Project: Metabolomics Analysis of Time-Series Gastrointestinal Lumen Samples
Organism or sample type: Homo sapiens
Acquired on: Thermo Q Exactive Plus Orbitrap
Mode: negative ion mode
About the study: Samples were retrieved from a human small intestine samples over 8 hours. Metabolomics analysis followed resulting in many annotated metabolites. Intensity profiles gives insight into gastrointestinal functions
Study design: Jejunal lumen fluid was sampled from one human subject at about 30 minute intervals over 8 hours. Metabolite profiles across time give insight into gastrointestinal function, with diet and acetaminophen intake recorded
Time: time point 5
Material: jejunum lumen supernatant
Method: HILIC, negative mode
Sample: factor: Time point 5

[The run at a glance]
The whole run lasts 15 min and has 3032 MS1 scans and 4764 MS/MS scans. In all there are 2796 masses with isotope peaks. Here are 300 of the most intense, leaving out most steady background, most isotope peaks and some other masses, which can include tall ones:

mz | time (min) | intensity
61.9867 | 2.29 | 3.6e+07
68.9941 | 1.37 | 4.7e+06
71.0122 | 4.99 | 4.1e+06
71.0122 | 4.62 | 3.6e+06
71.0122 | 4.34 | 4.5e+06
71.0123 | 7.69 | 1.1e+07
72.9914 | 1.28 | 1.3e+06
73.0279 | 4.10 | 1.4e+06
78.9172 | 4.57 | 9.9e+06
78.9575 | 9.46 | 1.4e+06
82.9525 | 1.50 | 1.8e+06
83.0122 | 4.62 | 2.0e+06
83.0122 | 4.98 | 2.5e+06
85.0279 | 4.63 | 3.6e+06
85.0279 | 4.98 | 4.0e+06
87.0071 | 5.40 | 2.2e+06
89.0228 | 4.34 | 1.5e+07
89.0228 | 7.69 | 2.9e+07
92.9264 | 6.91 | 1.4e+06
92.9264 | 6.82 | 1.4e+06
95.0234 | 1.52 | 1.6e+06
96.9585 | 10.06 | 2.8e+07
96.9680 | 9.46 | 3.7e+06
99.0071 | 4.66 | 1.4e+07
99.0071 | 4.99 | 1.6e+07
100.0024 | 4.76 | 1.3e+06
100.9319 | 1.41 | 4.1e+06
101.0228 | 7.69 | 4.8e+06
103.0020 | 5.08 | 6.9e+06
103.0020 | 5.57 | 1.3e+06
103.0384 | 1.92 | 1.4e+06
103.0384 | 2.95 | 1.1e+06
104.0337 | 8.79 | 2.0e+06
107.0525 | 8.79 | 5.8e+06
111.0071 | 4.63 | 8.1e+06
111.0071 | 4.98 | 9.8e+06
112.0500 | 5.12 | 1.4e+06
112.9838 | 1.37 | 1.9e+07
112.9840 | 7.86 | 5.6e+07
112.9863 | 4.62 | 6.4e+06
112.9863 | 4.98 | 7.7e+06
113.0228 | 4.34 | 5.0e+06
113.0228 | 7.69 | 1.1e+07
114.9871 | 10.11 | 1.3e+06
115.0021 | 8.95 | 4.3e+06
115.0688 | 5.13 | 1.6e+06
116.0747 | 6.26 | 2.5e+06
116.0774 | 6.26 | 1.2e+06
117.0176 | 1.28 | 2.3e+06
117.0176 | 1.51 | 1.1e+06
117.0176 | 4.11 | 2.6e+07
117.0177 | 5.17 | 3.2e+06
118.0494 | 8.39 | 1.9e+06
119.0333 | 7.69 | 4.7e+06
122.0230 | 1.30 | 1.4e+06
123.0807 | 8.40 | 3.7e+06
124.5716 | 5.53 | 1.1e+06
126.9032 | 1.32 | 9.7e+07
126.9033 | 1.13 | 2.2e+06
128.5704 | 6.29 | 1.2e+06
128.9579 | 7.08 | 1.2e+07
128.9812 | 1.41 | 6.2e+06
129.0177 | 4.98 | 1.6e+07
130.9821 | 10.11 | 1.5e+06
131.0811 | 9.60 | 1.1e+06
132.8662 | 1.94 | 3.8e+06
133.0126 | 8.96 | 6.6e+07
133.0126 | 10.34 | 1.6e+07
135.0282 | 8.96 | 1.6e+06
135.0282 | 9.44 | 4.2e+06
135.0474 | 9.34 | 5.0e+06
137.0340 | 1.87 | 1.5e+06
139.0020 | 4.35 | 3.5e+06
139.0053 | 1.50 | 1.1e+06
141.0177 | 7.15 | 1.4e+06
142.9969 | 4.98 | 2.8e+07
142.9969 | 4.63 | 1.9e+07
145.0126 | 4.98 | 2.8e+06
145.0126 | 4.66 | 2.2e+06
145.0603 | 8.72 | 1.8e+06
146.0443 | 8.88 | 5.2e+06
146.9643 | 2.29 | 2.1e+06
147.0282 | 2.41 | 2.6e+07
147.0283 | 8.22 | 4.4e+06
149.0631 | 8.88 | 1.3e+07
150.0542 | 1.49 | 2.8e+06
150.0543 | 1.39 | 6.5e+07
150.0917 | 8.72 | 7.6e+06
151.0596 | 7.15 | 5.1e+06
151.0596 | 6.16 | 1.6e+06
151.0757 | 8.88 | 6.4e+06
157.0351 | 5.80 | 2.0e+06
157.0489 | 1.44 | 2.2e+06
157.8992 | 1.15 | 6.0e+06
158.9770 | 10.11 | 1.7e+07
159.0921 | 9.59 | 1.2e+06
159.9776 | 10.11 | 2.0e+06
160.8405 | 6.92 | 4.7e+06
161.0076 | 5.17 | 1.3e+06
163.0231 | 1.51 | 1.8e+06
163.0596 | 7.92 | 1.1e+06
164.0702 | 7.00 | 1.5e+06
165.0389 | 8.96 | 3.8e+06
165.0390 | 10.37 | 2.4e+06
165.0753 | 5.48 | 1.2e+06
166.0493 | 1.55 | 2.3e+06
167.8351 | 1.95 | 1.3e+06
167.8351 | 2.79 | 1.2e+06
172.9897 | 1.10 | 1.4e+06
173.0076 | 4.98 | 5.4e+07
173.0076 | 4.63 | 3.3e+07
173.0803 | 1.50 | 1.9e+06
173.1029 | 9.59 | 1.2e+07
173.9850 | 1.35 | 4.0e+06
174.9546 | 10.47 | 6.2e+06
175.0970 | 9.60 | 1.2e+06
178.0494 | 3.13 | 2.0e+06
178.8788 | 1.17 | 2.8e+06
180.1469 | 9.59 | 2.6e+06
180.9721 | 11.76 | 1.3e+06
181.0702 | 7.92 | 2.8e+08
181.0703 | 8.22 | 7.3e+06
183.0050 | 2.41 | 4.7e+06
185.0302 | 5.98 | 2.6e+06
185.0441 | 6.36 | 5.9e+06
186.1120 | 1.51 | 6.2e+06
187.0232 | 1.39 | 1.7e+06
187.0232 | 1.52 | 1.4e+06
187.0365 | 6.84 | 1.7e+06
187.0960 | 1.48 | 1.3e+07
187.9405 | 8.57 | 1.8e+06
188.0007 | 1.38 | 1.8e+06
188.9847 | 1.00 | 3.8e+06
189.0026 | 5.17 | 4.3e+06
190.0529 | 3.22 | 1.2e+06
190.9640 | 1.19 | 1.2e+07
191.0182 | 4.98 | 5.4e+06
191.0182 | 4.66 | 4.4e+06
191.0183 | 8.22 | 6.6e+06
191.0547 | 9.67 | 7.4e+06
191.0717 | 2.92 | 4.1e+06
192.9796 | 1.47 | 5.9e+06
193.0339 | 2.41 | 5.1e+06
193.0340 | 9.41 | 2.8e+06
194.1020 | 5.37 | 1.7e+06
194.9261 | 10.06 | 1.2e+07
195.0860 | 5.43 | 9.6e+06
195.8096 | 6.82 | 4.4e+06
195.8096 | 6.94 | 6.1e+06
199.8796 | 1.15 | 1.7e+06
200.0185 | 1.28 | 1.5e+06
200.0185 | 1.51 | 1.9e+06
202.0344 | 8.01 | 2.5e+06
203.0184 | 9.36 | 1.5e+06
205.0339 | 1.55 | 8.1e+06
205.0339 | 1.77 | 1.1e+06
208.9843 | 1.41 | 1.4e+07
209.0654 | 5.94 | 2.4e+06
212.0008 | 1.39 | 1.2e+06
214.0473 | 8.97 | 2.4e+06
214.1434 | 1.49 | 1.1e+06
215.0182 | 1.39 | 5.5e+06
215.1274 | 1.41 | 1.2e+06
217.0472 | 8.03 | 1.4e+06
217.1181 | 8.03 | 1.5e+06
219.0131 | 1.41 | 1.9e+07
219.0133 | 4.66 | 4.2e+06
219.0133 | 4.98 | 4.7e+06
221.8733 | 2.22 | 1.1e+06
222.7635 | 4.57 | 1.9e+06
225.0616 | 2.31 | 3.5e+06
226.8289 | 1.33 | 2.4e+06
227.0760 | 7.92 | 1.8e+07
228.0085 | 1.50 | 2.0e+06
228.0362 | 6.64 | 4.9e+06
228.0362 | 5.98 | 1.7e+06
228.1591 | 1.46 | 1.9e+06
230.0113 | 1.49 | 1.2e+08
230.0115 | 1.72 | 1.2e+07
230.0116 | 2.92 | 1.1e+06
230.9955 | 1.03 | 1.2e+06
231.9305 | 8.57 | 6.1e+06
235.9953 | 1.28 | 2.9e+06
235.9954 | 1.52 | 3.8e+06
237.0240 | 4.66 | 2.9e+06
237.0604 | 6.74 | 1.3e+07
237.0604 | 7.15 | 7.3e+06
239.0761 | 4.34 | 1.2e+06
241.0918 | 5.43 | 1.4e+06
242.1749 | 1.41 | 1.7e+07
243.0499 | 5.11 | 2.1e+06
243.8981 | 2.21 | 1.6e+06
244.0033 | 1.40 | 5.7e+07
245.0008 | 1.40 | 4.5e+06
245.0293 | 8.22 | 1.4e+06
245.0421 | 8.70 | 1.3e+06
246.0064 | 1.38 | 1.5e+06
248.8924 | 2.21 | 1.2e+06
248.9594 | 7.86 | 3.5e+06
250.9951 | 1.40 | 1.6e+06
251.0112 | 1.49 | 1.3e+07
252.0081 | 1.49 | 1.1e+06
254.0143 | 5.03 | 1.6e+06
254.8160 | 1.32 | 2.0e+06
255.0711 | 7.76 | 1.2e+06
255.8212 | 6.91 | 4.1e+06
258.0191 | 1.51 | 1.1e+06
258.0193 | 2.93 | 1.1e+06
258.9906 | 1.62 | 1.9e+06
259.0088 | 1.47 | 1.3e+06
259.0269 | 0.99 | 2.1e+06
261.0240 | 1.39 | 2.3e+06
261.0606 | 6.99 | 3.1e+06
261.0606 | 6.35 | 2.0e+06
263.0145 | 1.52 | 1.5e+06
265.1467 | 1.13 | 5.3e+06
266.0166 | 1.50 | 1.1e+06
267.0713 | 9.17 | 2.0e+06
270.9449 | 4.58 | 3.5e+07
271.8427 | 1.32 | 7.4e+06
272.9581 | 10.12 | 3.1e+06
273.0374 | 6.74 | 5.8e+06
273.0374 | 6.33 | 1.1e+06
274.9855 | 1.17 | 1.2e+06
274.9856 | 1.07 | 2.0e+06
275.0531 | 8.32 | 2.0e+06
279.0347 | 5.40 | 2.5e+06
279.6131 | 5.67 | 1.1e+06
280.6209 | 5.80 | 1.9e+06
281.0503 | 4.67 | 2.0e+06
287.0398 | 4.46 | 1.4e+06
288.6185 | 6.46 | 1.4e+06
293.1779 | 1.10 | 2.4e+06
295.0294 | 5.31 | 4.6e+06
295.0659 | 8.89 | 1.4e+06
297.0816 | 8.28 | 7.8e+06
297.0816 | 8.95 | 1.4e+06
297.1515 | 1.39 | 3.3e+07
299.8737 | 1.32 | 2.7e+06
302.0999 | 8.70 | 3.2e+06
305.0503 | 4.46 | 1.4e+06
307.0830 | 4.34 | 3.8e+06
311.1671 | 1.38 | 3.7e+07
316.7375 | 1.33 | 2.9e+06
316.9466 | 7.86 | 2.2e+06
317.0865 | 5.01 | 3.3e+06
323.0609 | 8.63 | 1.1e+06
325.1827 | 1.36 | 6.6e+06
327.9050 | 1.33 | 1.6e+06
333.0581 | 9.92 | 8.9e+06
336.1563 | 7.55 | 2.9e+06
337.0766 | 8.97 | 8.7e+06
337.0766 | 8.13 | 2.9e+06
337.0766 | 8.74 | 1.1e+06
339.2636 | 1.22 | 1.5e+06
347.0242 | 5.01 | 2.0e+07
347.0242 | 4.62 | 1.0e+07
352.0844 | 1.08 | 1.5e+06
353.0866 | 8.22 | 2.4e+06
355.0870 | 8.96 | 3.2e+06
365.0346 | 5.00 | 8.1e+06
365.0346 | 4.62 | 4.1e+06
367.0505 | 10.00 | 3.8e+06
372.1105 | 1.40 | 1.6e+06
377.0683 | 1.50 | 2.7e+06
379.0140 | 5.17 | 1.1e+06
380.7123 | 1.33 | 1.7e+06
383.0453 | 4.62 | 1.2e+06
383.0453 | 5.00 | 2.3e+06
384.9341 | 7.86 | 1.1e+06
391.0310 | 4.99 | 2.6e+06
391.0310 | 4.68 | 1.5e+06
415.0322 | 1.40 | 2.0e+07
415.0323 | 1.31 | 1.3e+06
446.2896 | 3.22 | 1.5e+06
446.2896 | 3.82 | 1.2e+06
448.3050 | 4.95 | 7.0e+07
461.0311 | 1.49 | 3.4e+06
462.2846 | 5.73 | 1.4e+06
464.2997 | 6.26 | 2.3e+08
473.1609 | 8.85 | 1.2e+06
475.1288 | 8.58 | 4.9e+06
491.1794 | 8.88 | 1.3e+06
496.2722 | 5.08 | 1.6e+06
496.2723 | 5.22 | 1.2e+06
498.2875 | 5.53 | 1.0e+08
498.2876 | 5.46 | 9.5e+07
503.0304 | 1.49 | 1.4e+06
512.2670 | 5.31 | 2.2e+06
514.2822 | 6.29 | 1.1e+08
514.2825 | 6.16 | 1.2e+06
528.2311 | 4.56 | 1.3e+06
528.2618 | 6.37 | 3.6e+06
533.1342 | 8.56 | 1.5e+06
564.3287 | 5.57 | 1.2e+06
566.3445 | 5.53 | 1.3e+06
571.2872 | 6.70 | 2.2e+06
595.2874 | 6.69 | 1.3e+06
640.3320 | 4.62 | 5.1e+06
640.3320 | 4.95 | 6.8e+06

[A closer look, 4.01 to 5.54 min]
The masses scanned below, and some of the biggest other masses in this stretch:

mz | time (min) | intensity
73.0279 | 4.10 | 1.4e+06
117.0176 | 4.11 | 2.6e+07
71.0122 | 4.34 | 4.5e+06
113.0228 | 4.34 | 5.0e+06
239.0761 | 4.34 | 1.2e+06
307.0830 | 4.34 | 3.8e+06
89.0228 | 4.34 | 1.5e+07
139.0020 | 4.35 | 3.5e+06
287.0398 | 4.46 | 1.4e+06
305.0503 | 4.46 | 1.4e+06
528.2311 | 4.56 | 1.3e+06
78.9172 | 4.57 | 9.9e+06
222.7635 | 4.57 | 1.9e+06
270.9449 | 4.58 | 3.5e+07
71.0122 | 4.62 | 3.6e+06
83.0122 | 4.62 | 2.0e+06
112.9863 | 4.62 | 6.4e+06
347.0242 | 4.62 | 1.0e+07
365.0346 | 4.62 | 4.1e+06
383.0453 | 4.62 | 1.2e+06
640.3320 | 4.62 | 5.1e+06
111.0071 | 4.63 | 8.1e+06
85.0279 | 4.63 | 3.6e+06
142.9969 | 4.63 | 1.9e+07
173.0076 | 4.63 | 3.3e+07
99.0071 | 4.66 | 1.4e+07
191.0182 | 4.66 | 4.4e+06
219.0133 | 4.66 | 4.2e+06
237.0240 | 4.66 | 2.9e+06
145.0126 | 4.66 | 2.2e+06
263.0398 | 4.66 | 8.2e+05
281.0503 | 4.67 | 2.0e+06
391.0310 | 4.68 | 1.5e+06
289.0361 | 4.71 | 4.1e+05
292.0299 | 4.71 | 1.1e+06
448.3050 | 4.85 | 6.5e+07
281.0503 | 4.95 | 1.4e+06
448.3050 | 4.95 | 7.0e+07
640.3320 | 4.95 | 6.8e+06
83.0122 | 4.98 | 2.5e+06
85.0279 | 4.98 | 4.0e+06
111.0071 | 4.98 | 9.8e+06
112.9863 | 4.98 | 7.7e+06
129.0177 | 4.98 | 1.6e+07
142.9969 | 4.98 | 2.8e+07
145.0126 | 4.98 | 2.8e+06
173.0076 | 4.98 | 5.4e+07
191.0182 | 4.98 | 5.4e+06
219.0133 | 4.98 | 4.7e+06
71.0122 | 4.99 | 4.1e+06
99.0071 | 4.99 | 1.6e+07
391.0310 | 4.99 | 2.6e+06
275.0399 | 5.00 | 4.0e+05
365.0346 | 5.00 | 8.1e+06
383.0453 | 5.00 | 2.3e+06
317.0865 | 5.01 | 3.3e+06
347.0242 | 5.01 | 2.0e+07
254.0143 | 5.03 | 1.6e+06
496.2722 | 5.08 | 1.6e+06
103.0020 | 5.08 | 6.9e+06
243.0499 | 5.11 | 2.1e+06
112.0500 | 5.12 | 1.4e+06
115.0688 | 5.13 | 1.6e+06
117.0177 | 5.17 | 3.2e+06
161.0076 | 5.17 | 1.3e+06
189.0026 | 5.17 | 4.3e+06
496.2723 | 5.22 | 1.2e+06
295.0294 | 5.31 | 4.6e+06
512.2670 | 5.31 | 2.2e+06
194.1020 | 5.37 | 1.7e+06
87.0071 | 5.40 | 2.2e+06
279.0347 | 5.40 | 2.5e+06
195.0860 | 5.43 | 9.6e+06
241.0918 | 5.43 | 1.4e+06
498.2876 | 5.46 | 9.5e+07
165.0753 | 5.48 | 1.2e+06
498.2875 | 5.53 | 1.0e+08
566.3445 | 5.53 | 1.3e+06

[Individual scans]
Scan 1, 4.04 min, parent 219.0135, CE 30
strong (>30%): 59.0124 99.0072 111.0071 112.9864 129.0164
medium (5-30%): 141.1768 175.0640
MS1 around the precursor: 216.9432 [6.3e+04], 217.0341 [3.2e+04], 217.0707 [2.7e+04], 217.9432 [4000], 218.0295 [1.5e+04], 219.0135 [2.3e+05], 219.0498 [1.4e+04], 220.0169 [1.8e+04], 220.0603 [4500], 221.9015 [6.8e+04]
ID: Ion formula C7H7O8-; adduct and structure open.
Peaks: 59.0124 C2H3O2- | 99.0072 C4H3O3- | 111.0071 C5H3O3- | 112.9864 C4HO4- | 129.0164 C5H5O4- loss of C2H2O4

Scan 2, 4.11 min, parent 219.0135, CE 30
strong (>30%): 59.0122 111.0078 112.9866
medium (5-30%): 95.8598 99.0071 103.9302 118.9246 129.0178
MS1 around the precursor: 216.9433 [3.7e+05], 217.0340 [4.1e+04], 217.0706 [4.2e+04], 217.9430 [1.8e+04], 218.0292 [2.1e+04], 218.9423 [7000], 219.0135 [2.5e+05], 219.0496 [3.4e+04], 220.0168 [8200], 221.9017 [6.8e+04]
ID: Ion formula C7H7O8-; adduct and structure open.
Peaks: 59.0122 C2H3O2- | 99.0071 C4H3O3- | 111.0078 C5H3O3- | 112.9866 C4HO4- | 129.0178 C5H5O4- loss of C2H2O4

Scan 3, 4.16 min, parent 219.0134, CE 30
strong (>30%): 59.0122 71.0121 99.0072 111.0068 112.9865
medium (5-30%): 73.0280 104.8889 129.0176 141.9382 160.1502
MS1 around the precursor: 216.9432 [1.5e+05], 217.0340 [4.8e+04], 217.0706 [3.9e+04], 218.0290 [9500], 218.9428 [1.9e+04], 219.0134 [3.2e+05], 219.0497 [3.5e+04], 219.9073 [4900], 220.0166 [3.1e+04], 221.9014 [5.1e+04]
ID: Ion formula C7H7O8-; adduct and structure open.
Peaks: 59.0122 C2H3O2- | 71.0121 C3H3O2- | 73.0280 C3H5O2- | 99.0072 C4H3O3- | 111.0068 C5H3O3- | 112.9865 C4HO4- | 129.0176 C5H5O4- loss of C2H2O4

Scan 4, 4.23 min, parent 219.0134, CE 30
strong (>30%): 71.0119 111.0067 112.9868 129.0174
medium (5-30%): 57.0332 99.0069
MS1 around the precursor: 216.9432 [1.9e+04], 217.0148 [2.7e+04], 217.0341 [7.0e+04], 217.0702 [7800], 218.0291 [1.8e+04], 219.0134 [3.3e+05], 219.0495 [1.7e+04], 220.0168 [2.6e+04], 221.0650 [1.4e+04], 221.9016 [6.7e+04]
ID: Ion formula C7H7O8-; adduct and structure open.
Peaks: 57.0332 C3H5O- | 71.0119 C3H3O2- | 99.0069 C4H3O3- | 111.0067 C5H3O3- | 112.9868 C4HO4- | 129.0174 C5H5O4- loss of C2H2O4

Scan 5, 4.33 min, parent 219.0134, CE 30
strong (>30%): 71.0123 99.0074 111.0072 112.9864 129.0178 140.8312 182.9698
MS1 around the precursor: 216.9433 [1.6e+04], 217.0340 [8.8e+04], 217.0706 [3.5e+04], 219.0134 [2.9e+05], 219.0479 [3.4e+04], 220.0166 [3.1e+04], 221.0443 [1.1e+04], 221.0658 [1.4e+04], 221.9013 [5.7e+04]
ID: Ion formula probably C7H7O8-.
Peaks: 71.0123 C3H3O2- | 99.0074 C4H3O3- | 111.0072 C5H3O3- | 112.9864 C4HO4- | 129.0178 C5H5O4- loss of C2H2O4

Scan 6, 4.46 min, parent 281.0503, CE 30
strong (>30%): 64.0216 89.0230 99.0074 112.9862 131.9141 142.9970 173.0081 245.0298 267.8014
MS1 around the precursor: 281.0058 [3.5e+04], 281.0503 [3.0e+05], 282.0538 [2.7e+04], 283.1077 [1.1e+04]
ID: Ion formula probably C9H13O10-. This ion alone may not settle the call.
Peaks: 89.0230 C3H5O3- | 99.0074 C4H3O3- | 112.9862 C4HO4- | 142.9970 C5H3O5- | 173.0081 C6H5O6- | 245.0298 C9H9O8- loss of 2 H2O

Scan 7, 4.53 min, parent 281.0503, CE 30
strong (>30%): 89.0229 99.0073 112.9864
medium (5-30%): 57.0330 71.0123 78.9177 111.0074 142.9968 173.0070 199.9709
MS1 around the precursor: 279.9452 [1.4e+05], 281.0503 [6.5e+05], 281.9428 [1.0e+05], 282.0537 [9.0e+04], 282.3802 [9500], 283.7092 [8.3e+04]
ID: Ion formula probably C9H13O10-.
Peaks: 57.0330 C3H5O- | 71.0123 C3H3O2- | 89.0229 C3H5O3- | 99.0073 C4H3O3- | 111.0074 C5H3O3- | 112.9864 C4HO4- | 142.9968 C5H3O5- | 173.0070 C6H5O6-
Possible structures for C9H14O10 [M-H]- (probability): 2,3,5-trihydroxy-4-(2-hydroxypropanoyloxy)hexanedioic acid, CC(O)C(=O)OC(C(O)C(=O)O)C(O)C(O)C(=O)O, p=0.06 | O=C(O)CC(O)(CC(=O)OC(O)C(O)CO)C(=O)O, p=0.04 | O=C(O)C(C(=O)O)C1(O)OC(CO)C(O)C(O)C1O (in silico), p=0.03 | none of these, p=0.87

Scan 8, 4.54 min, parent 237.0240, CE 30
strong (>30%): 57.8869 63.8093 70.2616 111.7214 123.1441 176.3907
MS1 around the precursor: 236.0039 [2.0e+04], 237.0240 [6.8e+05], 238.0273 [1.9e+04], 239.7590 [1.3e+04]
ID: Ion formula C7H9O9-; adduct and structure open. This ion alone may not settle the call. Much of the strong signal is not assigned to this ion.

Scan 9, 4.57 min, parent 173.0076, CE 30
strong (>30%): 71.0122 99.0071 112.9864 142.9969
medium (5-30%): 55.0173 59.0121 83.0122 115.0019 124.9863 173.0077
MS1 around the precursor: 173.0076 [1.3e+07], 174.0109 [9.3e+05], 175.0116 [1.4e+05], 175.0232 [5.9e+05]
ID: This mass peaks at the same time as that of scan 1, and together they fit one molecule, C6H6O6, as [M+HCOO]- there and [M-H]- here. C6H6O6, seen as [M-H]-. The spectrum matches Dehydroascorbic acid, O=C1OC(C(O)CO)C(=O)C1=O (MSI level 2). (Organoheterocyclic compounds / Lactones).
Peaks: 55.0173 C3H3O- | 59.0121 C2H3O2- acetate or sugar cross-ring ion | 71.0122 C3H3O2- | 83.0122 C4H3O2- loss of C2H2O4 | 99.0071 C4H3O3- loss of C2H2O3 | 112.9864 C4HO4- (piece *C1OC(=O)C(=O)C1=O) | 115.0019 C4H3O4- loss of C2H2O2 | 142.9969 C5H3O5- loss of CH2O | 173.0077 C6H5O6- precursor

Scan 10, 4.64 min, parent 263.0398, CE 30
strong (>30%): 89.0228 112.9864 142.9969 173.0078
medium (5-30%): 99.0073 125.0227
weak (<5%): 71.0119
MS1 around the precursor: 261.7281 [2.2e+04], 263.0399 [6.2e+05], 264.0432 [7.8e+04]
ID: Ion formula C9H11O9-; adduct and structure open.
Peaks: 71.0119 C3H3O2- | 89.0228 C3H5O3- | 99.0073 C4H3O3- | 112.9864 C4HO4- | 125.0227 C6H5O3- | 142.9969 C5H3O5- | 173.0078 C6H5O6- loss of C3H6O3
Possible structures for C9H12O9 [M-H]- (probability): CC(O)C(=O)OC(O)(CO)C1OC(=O)C(O)=C1O, p=0.07 | CC(O)C(=O)OC1(CO)OC(=O)C(CO)OC1=O, p=0.07 | none of these, p=0.86

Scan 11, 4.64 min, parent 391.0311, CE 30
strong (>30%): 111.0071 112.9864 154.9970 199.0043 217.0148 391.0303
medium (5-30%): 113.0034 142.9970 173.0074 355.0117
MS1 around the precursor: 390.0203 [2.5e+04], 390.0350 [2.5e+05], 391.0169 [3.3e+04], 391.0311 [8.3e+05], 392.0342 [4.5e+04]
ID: Precursor loses 2 H2O to 355.0117. By mass alone: 142.9970 C5H3O5-.

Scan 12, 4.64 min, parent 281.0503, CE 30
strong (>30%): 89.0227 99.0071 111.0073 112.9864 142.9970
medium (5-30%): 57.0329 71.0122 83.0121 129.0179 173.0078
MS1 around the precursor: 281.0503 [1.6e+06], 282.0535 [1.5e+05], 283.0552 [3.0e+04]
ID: Ion formula probably C9H13O10-.
Peaks: 57.0329 C3H5O- | 71.0122 C3H3O2- | 83.0121 C4H3O2- | 89.0227 C3H5O3- | 99.0071 C4H3O3- | 111.0073 C5H3O3- | 112.9864 C4HO4- | 129.0179 C5H5O4- | 142.9970 C5H3O5- | 173.0078 C6H5O6-
Possible structures for C9H14O10 [M-H]- (probability): 2,3,5-trihydroxy-4-(2-hydroxypropanoyloxy)hexanedioic acid, CC(O)C(=O)OC(C(O)C(=O)O)C(O)C(O)C(=O)O, p=0.06 | O=C(O)CC(O)(CC(=O)OC(O)C(O)CO)C(=O)O, p=0.04 | O=C(O)C(C(=O)O)C1(O)OC(CO)C(O)C(O)C1O (in silico), p=0.03 | none of these, p=0.87

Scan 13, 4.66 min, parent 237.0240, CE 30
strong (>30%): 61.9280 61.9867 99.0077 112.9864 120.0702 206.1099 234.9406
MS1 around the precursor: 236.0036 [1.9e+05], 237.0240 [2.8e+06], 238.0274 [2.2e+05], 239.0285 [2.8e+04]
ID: Ion formula probably C7H9O9-. This ion alone may not settle the call. Much of the strong signal is not assigned to this ion.

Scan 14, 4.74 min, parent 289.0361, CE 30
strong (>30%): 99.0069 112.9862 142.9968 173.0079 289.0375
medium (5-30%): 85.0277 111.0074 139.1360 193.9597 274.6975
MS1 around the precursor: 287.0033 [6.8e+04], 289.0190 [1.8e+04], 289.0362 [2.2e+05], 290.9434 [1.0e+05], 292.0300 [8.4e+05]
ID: Tentative formulas, best first: C11H13O7S-, score 0.70; C14H9O7-, score 0.16. If right, neutral C11H14O7S, [M-H]-. Assuming C11H13O7S-: peaks explained: 173.0079 C6H5O6-, 142.9968 C5H3O5-, 112.9862 C4HO4-, 111.0074 C5H3O3-, 99.0069 C4H3O3-, 85.0277 C4H5O2-.

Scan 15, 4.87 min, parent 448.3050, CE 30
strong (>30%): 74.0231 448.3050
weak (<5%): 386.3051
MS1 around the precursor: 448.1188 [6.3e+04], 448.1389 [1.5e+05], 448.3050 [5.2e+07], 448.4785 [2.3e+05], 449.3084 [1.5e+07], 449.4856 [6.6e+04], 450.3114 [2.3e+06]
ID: Glycoursodeoxycholic acid, CC(CCC(=O)NCC(=O)O)C1CCC2C3C(O)CC4CC(O)CCC4(C)C3CCC12C or a close isomer (C26H43NO5, [M-H]-). Class: Steroids and steroid derivatives.
Peaks: 74.0231 C2H4NO2- | 386.3051 C25H40NO2- loss of CH2O3 | 448.3050 C26H42NO5- precursor

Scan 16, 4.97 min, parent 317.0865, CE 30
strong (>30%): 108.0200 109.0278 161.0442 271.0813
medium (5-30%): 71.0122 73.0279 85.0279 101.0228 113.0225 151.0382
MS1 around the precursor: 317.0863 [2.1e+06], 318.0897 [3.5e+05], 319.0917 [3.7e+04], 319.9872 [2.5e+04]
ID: Ion formula C13H17O9-; adduct and structure open.
Peaks: 71.0122 C3H3O2- | 73.0279 C3H5O2- | 85.0279 C4H5O2- | 101.0228 C4H5O3- | 109.0278 C6H5O2- | 113.0225 C5H5O3- | 151.0382 C8H7O3- | 161.0442 C6H9O5- | 271.0813 C12H15O7- loss of CH2O2

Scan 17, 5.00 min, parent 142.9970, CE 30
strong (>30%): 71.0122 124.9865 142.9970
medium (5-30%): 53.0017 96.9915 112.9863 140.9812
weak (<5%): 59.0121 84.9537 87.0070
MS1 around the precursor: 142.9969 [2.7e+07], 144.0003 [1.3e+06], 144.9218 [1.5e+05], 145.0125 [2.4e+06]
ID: Ion formula C5H3O5-; adduct and structure open.
Peaks: 53.0017 C3HO- loss of C2H2O4 | 59.0121 C2H3O2- loss of C3O3 | 71.0122 C3H3O2- loss of C2O3 | 87.0070 C3H3O3- loss of C2O2 | 96.9915 C4HO3- loss of CH2O2 | 112.9863 C4HO4- loss of CH2O | 142.9970 C5H3O5- precursor

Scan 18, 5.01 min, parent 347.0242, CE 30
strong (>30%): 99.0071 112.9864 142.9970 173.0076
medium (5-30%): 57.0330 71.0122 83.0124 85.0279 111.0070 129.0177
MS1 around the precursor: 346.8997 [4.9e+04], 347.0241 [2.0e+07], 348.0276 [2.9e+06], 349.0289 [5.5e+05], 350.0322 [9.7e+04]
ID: Ion formula C12H11O12-; adduct and structure open.
Peaks: 57.0330 C3H5O- | 71.0122 C3H3O2- | 83.0124 C4H3O2- | 85.0279 C4H5O2- | 99.0071 C4H3O3- | 111.0070 C5H3O3- | 112.9864 C4HO4- | 129.0177 C5H5O4- | 142.9970 C5H3O5- | 173.0076 C6H5O6-

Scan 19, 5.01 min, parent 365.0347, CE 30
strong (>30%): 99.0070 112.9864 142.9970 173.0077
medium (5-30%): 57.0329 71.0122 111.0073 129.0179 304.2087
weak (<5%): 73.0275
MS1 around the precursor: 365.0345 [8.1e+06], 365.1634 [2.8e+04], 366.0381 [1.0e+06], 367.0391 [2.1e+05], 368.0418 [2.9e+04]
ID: Ion formula C12H13O13-; adduct and structure open. This ion alone may not settle the call.
Peaks: 57.0329 C3H5O- | 71.0122 C3H3O2- | 73.0275 C3H5O2- | 99.0070 C4H3O3- | 111.0073 C5H3O3- | 112.9864 C4HO4- | 129.0179 C5H5O4- | 142.9970 C5H3O5- | 173.0077 C6H5O6-

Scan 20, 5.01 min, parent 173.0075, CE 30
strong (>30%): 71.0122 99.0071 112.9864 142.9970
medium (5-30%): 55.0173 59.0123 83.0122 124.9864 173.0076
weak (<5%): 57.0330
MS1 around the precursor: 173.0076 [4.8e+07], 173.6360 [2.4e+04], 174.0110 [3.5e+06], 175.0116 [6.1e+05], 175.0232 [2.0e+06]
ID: [M-H]- of Dehydroascorbic acid (C6H6O6); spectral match. O=C1OC(C(O)CO)C(=O)C1=O. Compound class: Organoheterocyclic compounds > Lactones.
Peaks: 55.0173 C3H3O- | 57.0330 C3H5O- | 59.0123 C2H3O2- acetate or sugar cross-ring ion | 71.0122 C3H3O2- | 83.0122 C4H3O2- loss of C2H2O4 | 99.0071 C4H3O3- loss of C2H2O3 | 112.9864 C4HO4- (piece *C1OC(=O)C(=O)C1=O) | 142.9970 C5H3O5- loss of CH2O | 173.0076 C6H5O6- precursor

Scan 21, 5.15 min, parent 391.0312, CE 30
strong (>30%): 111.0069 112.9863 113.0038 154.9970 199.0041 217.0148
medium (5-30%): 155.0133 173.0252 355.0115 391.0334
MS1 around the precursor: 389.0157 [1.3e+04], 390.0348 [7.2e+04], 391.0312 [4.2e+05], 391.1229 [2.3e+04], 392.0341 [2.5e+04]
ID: Tentative formulas, best first: C14H15O11S-, score 0.12. Precursor loses 2 H2O to 355.0115.

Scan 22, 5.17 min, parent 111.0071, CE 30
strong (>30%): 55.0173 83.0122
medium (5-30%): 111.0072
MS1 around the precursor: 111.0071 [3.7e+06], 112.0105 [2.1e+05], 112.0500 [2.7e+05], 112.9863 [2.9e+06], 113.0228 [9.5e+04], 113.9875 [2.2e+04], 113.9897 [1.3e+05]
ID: Comes out with scan 18, whose fragments include this mass, so it may be a piece broken off in the ion source. Going by this scan only: Ion C5H3O3-, likely [M-H]- of C5H4O3; structure open. This scan alone may not settle the call.
Peaks: 55.0173 C3H3O- loss of C2O2 | 83.0122 C4H3O2- loss of CO | 111.0072 C5H3O3- precursor
Possible structures for C5H4O3 [M-H]- (probability): 3-hydroxy-2H-pyran-2-one, O=c1occcc1O, p=0.14 | 3-Hydroxy-4H-pyran-4-one, O=c1ccocc1O, p=0.06 | none of these, p=0.80

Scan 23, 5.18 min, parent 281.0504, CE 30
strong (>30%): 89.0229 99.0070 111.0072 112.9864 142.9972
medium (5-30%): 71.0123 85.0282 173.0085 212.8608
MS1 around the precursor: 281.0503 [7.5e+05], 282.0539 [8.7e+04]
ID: Ion formula probably C9H13O10-.
Peaks: 71.0123 C3H3O2- | 85.0282 C4H5O2- | 89.0229 C3H5O3- | 99.0070 C4H3O3- | 111.0072 C5H3O3- | 112.9864 C4HO4- | 142.9972 C5H3O5- | 173.0085 C6H5O6-
Possible structures for C9H14O10 [M-H]- (probability): 2,3,5-trihydroxy-4-(2-hydroxypropanoyloxy)hexanedioic acid, CC(O)C(=O)OC(C(O)C(=O)O)C(O)C(O)C(=O)O, p=0.06 | O=C(O)CC(O)(CC(=O)OC(O)C(O)CO)C(=O)O, p=0.04 | O=C(O)C(C(=O)O)C1(O)OC(CO)C(O)C(O)C1O (in silico), p=0.03 | none of these, p=0.87

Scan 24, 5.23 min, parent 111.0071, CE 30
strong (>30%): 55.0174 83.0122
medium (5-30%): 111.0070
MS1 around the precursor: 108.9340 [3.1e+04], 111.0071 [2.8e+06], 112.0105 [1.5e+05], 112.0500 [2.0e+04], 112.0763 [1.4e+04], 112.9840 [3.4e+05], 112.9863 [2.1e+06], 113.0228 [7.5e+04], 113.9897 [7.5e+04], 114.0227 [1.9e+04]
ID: This mass peaks at the same time as that of scan 18, whose fragments include this mass, so it may be a piece formed before the scan. Going by this scan only: Ion C5H3O3-, likely [M-H]- of C5H4O3; structure open.
Peaks: 55.0174 C3H3O- loss of C2O2 | 83.0122 C4H3O2- loss of CO | 111.0070 C5H3O3- precursor
Possible structures for C5H4O3 [M-H]- (probability): 3-hydroxy-2H-pyran-2-one, O=c1occcc1O, p=0.10 | 3-Hydroxy-4H-pyran-4-one, O=c1ccocc1O, p=0.07 | 4-hydroxyfuran-3-carbaldehyde, O=Cc1cocc1O, p=0.06 | 5-hydroxyfuran-2-carbaldehyde, O=Cc1ccc(O)o1, p=0.04 | 5-oxo-2H-furan-3-carbaldehyde, O=CC1=CC(=O)OC1, p=0.03 | none of these, p=0.70

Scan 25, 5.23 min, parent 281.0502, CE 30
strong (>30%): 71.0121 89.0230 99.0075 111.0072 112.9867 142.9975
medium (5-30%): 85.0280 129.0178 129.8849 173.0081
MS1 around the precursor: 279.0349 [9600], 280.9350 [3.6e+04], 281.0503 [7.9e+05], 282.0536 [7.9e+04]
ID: Ion formula probably C9H13O10-.
Peaks: 71.0121 C3H3O2- | 85.0280 C4H5O2- | 89.0230 C3H5O3- | 99.0075 C4H3O3- | 111.0072 C5H3O3- | 112.9867 C4HO4- | 129.0178 C5H5O4- | 142.9975 C5H3O5- | 173.0081 C6H5O6-
Possible structures for C9H14O10 [M-H]- (probability): 2,3,5-trihydroxy-4-(2-hydroxypropanoyloxy)hexanedioic acid, CC(O)C(=O)OC(C(O)C(=O)O)C(O)C(O)C(=O)O, p=0.06 | O=C(O)CC(O)(CC(=O)OC(O)C(O)CO)C(=O)O, p=0.04 | O=C(O)C(C(=O)O)C1(O)OC(CO)C(O)C(O)C1O (in silico), p=0.03 | none of these, p=0.87

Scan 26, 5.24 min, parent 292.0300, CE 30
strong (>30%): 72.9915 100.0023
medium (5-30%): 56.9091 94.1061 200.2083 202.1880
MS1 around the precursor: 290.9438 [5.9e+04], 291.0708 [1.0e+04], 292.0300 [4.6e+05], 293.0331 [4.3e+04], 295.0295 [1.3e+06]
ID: Tentative formulas, best first: C9H10NO10-, score 0.69. If right, neutral C9H11NO10, [M-H]-. Assuming C9H10NO10-: assigned product ions: 100.0023 C3H2NO3-, 72.9915 C2HO3-.

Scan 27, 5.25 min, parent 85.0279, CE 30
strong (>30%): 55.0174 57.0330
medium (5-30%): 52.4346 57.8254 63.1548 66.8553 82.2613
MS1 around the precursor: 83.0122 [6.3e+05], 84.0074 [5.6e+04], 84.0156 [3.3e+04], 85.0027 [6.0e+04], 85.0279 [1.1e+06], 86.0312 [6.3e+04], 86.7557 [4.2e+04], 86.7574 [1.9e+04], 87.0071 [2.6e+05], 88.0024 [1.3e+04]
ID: Ion C4H5O2-, likely [M-H]- of C4H6O2; structure open.
Peaks: 55.0174 C3H3O- loss of CH2O | 57.0330 C3H5O- loss of CO
Possible structures for C4H6O2 [M-H]- (probability): Methacrylic acid, C=C(C)C(=O)O, p=0.18 | 1,4-Butynediol, OCC#CCO, p=0.17 | Crotonic acid, CC=CC(=O)O, p=0.12 | buta-2,3-diene-1,2-diol, C=C=C(O)CO, p=0.07 | Cyclopropane carboxylic acid, O=C(O)C1CC1, p=0.05 | none of these, p=0.41

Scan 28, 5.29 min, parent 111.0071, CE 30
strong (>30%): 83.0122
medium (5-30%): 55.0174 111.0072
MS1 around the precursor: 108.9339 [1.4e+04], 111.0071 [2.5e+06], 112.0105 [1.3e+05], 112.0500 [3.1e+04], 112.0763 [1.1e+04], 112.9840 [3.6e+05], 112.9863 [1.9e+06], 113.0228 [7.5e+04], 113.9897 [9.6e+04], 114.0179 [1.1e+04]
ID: This mass peaks at the same time as that of scan 18, whose fragments include this mass, so it may be a piece broken off in the ion source. From this scan alone: Ion C5H3O3-, likely [M-H]- of C5H4O3; structure open. This scan alone may not settle the call.
Peaks: 55.0174 C3H3O- loss of C2O2 | 83.0122 C4H3O2- loss of CO | 111.0072 C5H3O3- precursor
Possible structures for C5H4O3 [M-H]- (probability): 3-hydroxy-2H-pyran-2-one, O=c1occcc1O, p=0.14 | 3-Hydroxy-4H-pyran-4-one, O=c1ccocc1O, p=0.06 | none of these, p=0.80

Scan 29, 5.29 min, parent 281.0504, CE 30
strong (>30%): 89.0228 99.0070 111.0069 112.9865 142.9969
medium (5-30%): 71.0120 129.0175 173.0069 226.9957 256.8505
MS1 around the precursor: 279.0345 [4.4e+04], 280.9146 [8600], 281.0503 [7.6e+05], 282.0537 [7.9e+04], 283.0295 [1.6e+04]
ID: Ion formula probably C9H13O10-.
Peaks: 71.0120 C3H3O2- | 89.0228 C3H5O3- | 99.0070 C4H3O3- | 111.0069 C5H3O3- | 112.9865 C4HO4- | 129.0175 C5H5O4- | 142.9969 C5H3O5- | 173.0069 C6H5O6-
Possible structures for C9H14O10 [M-H]- (probability): 2,3,5-trihydroxy-4-(2-hydroxypropanoyloxy)hexanedioic acid, CC(O)C(=O)OC(C(O)C(=O)O)C(O)C(O)C(=O)O, p=0.06 | O=C(O)CC(O)(CC(=O)OC(O)C(O)CO)C(=O)O, p=0.04 | O=C(O)C(C(=O)O)C1(O)OC(CO)C(O)C(O)C1O (in silico), p=0.03 | none of these, p=0.87

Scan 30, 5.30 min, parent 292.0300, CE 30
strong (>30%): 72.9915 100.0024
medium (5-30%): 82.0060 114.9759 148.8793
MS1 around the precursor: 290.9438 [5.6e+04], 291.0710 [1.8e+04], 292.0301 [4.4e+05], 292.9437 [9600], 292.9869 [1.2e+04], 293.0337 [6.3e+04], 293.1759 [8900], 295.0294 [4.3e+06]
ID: Tentative formulas, best first: C9H10NO10-, score 0.84. If right, neutral C9H11NO10, [M-H]-. Assuming C9H10NO10-: assigned product ions: 100.0024 C3H2NO3-, 72.9915 C2HO3-.

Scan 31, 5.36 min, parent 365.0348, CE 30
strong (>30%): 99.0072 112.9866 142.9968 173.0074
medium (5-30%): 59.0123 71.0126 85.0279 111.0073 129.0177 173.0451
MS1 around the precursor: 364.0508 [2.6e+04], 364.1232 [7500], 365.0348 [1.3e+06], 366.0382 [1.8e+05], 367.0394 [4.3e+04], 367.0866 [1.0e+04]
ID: Ion formula probably C12H13O13-. This ion alone may not settle the call.
Peaks: 59.0123 C2H3O2- | 71.0126 C3H3O2- | 85.0279 C4H5O2- | 99.0072 C4H3O3- | 111.0073 C5H3O3- | 112.9866 C4HO4- | 129.0177 C5H5O4- | 142.9968 C5H3O5- | 173.0074 C6H5O6- | 173.0451 C7H9O5-

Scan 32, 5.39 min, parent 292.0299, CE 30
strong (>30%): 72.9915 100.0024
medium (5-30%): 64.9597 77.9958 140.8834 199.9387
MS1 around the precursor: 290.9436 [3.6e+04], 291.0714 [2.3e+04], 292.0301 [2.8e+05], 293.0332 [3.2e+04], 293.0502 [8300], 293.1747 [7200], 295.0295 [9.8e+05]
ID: Tentative formulas, best first: C9H10NO10-, score 0.73. If right, neutral C9H11NO10, [M-H]-. Assuming C9H10NO10-: peaks explained: 100.0024 C3H2NO3-, 72.9915 C2HO3-.

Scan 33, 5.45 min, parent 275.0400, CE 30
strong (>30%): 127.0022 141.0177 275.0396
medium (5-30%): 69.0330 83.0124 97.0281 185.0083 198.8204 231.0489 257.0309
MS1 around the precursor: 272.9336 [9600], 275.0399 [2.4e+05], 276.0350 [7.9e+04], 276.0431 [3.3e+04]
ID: Tentative formulas, best first: C10H11O9-, score 0.55; C11H7N4O5-, score 0.38. If right, neutral C10H12O9, [M-H]-. Assuming C10H11O9-: assigned product ions: 231.0489 C9H11O7-, 185.0083 C7H5O6-, 141.0177 C6H5O4-, 127.0022 C5H3O4-, 97.0281 C5H5O2-, 83.0124 C4H3O2-, 69.0330 C4H5O-.

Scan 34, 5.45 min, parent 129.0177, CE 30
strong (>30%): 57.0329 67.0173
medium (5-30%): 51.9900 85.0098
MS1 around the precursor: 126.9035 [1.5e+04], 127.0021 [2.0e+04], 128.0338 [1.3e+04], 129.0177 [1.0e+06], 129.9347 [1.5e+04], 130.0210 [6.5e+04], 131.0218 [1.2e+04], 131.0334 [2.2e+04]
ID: This mass peaks at the same time as that of scan 18, whose fragments include this mass, so it may be a piece broken off in the ion source. Going by this scan only: Ion formula probably C5H5O4-.
Peaks: 57.0329 C3H5O- loss of C2O3 | 67.0173 C4H3O- loss of CH2O3

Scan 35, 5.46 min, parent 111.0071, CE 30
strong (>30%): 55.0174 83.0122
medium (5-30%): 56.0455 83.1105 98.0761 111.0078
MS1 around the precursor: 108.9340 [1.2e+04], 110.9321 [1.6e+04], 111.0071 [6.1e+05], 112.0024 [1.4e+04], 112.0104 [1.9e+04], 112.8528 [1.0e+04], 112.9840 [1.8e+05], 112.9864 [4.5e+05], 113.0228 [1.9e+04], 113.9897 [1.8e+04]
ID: This mass peaks at the same time as that of scan 18, which has this ion among its fragments, so it may be a piece formed before the scan. From this scan alone: Ion C5H3O3-, likely [M-H]- of C5H4O3; structure open.
Peaks: 55.0174 C3H3O- loss of C2O2 | 83.0122 C4H3O2- loss of CO | 111.0078 C5H3O3- precursor
Possible structures for C5H4O3 [M-H]- (probability): 3-hydroxy-2H-pyran-2-one, O=c1occcc1O, p=0.17 | 3-Hydroxy-4H-pyran-4-one, O=c1ccocc1O, p=0.05 | none of these, p=0.78

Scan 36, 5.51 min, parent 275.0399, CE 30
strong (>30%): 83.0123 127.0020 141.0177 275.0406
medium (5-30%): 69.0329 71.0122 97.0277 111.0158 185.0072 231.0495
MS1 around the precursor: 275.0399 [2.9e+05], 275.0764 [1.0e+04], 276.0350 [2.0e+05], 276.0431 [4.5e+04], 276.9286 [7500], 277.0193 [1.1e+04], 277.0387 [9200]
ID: Tentative formulas, best first: C10H11O9-, score 0.64; C11H7N4O5-, score 0.31. If right, neutral C10H12O9, [M-H]-. Assuming C10H11O9-: peaks explained: 231.0495 C9H11O7-, 185.0072 C7H5O6-, 141.0177 C6H5O4-, 127.0020 C5H3O4-, 97.0277 C5H5O2-, 83.0123 C4H3O2-, 71.0122 C3H3O2-, 69.0329 C4H5O-. Precursor loses CO2 to 231.0495.

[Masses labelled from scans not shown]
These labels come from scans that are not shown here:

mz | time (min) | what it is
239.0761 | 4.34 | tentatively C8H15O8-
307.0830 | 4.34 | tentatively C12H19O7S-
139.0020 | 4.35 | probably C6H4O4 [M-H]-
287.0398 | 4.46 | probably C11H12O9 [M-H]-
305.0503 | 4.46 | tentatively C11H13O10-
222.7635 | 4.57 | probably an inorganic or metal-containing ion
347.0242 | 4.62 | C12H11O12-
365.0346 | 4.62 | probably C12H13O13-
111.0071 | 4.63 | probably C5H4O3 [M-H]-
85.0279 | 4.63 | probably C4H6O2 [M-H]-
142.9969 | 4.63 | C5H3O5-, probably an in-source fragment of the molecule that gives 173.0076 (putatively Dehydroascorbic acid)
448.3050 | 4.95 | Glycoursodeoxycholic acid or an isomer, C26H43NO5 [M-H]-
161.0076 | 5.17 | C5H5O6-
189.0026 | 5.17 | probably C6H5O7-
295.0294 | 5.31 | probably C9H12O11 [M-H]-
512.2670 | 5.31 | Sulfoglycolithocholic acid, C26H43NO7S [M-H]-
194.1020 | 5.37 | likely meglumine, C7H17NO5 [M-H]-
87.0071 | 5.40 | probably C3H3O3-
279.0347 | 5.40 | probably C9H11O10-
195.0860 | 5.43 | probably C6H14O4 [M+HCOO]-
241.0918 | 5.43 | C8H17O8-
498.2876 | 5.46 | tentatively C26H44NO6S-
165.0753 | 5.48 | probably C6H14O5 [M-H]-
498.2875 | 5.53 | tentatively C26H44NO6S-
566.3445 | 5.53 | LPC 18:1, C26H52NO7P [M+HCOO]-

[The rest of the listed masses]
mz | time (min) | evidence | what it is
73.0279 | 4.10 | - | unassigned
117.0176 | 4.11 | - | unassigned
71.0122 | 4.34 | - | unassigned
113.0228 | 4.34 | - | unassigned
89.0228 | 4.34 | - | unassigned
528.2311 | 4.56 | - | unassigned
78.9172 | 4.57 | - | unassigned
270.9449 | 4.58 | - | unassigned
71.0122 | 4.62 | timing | probably an in-source fragment of the molecule that gives 173.0076 (putatively Dehydroascorbic acid)
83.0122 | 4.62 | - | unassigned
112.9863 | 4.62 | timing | probably an in-source fragment of the molecule that gives 173.0076 (putatively Dehydroascorbic acid)
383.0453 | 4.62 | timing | probably [2M-H]- of the molecule that gives 237.0240 (C6H8O7)
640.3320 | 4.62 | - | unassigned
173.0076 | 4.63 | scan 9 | putatively Dehydroascorbic acid, C6H6O6 [M-H]-
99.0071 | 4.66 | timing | probably an in-source fragment of the molecule that gives 173.0076 (putatively Dehydroascorbic acid)
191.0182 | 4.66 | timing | probably [M-H]- of the molecule that gives 237.0240 (C6H8O7)
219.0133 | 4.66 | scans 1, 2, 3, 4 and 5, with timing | probably [M+HCOO]- of the molecule that gives 173.0076 (putatively Dehydroascorbic acid)
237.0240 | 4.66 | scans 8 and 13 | probably C7H9O9- (the spectrum may be mixed), which with 191.0182 and 383.0453 fits [M+HCOO]- of C6H8O7
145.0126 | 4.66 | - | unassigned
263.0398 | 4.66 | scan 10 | C9H11O9-
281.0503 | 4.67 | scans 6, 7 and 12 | tentatively C9H13O10-
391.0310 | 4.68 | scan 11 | unassigned
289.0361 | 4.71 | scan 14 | unassigned
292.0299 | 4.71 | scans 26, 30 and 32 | unassigned
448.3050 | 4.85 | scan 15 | Glycoursodeoxycholic acid or an isomer, C26H43NO5 [M-H]-
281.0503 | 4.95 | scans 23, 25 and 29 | tentatively C9H13O10-
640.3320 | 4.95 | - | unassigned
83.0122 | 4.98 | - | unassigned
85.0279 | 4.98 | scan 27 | probably C4H6O2 [M-H]-
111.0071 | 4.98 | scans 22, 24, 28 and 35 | probably C5H4O3 [M-H]-
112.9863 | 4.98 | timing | probably an in-source fragment of the molecule that gives 173.0076 (putatively Dehydroascorbic acid)
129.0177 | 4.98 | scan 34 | tentatively C5H5O4-
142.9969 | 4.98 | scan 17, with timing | C5H3O5-, probably an in-source fragment of the molecule that gives 173.0076 (putatively Dehydroascorbic acid)
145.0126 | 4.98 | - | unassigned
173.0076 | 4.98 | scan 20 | putatively Dehydroascorbic acid, C6H6O6 [M-H]-
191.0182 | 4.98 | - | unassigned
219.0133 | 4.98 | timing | probably [M+HCOO]- of the molecule that gives 173.0076 (putatively Dehydroascorbic acid)
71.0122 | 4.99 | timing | probably an in-source fragment of the molecule that gives 173.0076 (putatively Dehydroascorbic acid)
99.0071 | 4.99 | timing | probably an in-source fragment of the molecule that gives 173.0076 (putatively Dehydroascorbic acid)
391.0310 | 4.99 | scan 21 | unassigned
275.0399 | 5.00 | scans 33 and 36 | unassigned
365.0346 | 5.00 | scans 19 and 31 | probably C12H13O13-
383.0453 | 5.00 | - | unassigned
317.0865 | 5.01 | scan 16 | C13H17O9-
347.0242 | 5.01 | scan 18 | C12H11O12-
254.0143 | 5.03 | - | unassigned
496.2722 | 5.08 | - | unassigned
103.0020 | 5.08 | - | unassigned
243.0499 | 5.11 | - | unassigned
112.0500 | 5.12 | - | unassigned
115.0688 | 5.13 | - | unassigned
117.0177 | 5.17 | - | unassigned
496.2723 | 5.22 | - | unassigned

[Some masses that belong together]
- At 4.63 min, 6 masses probably come from one molecule, putatively Dehydroascorbic acid (C6H6O6): 173.0076 [M-H]-, 219.0133 [M+HCOO]-, 71.0122 fragment, 99.0071 fragment, 112.9863 fragment and 142.9969 fragment.
- At 4.66 min, 3 masses probably come from one molecule, C6H8O7: 237.0240 [M+HCOO]-, 191.0182 [M-H]- and 383.0453 [2M-H]-.
- At 4.98 min, 6 masses probably come from one molecule, putatively Dehydroascorbic acid (C6H6O6): 173.0076 [M-H]-, 219.0133 [M+HCOO]-, 71.0122 fragment, 99.0071 fragment, 112.9863 fragment and 142.9969 fragment.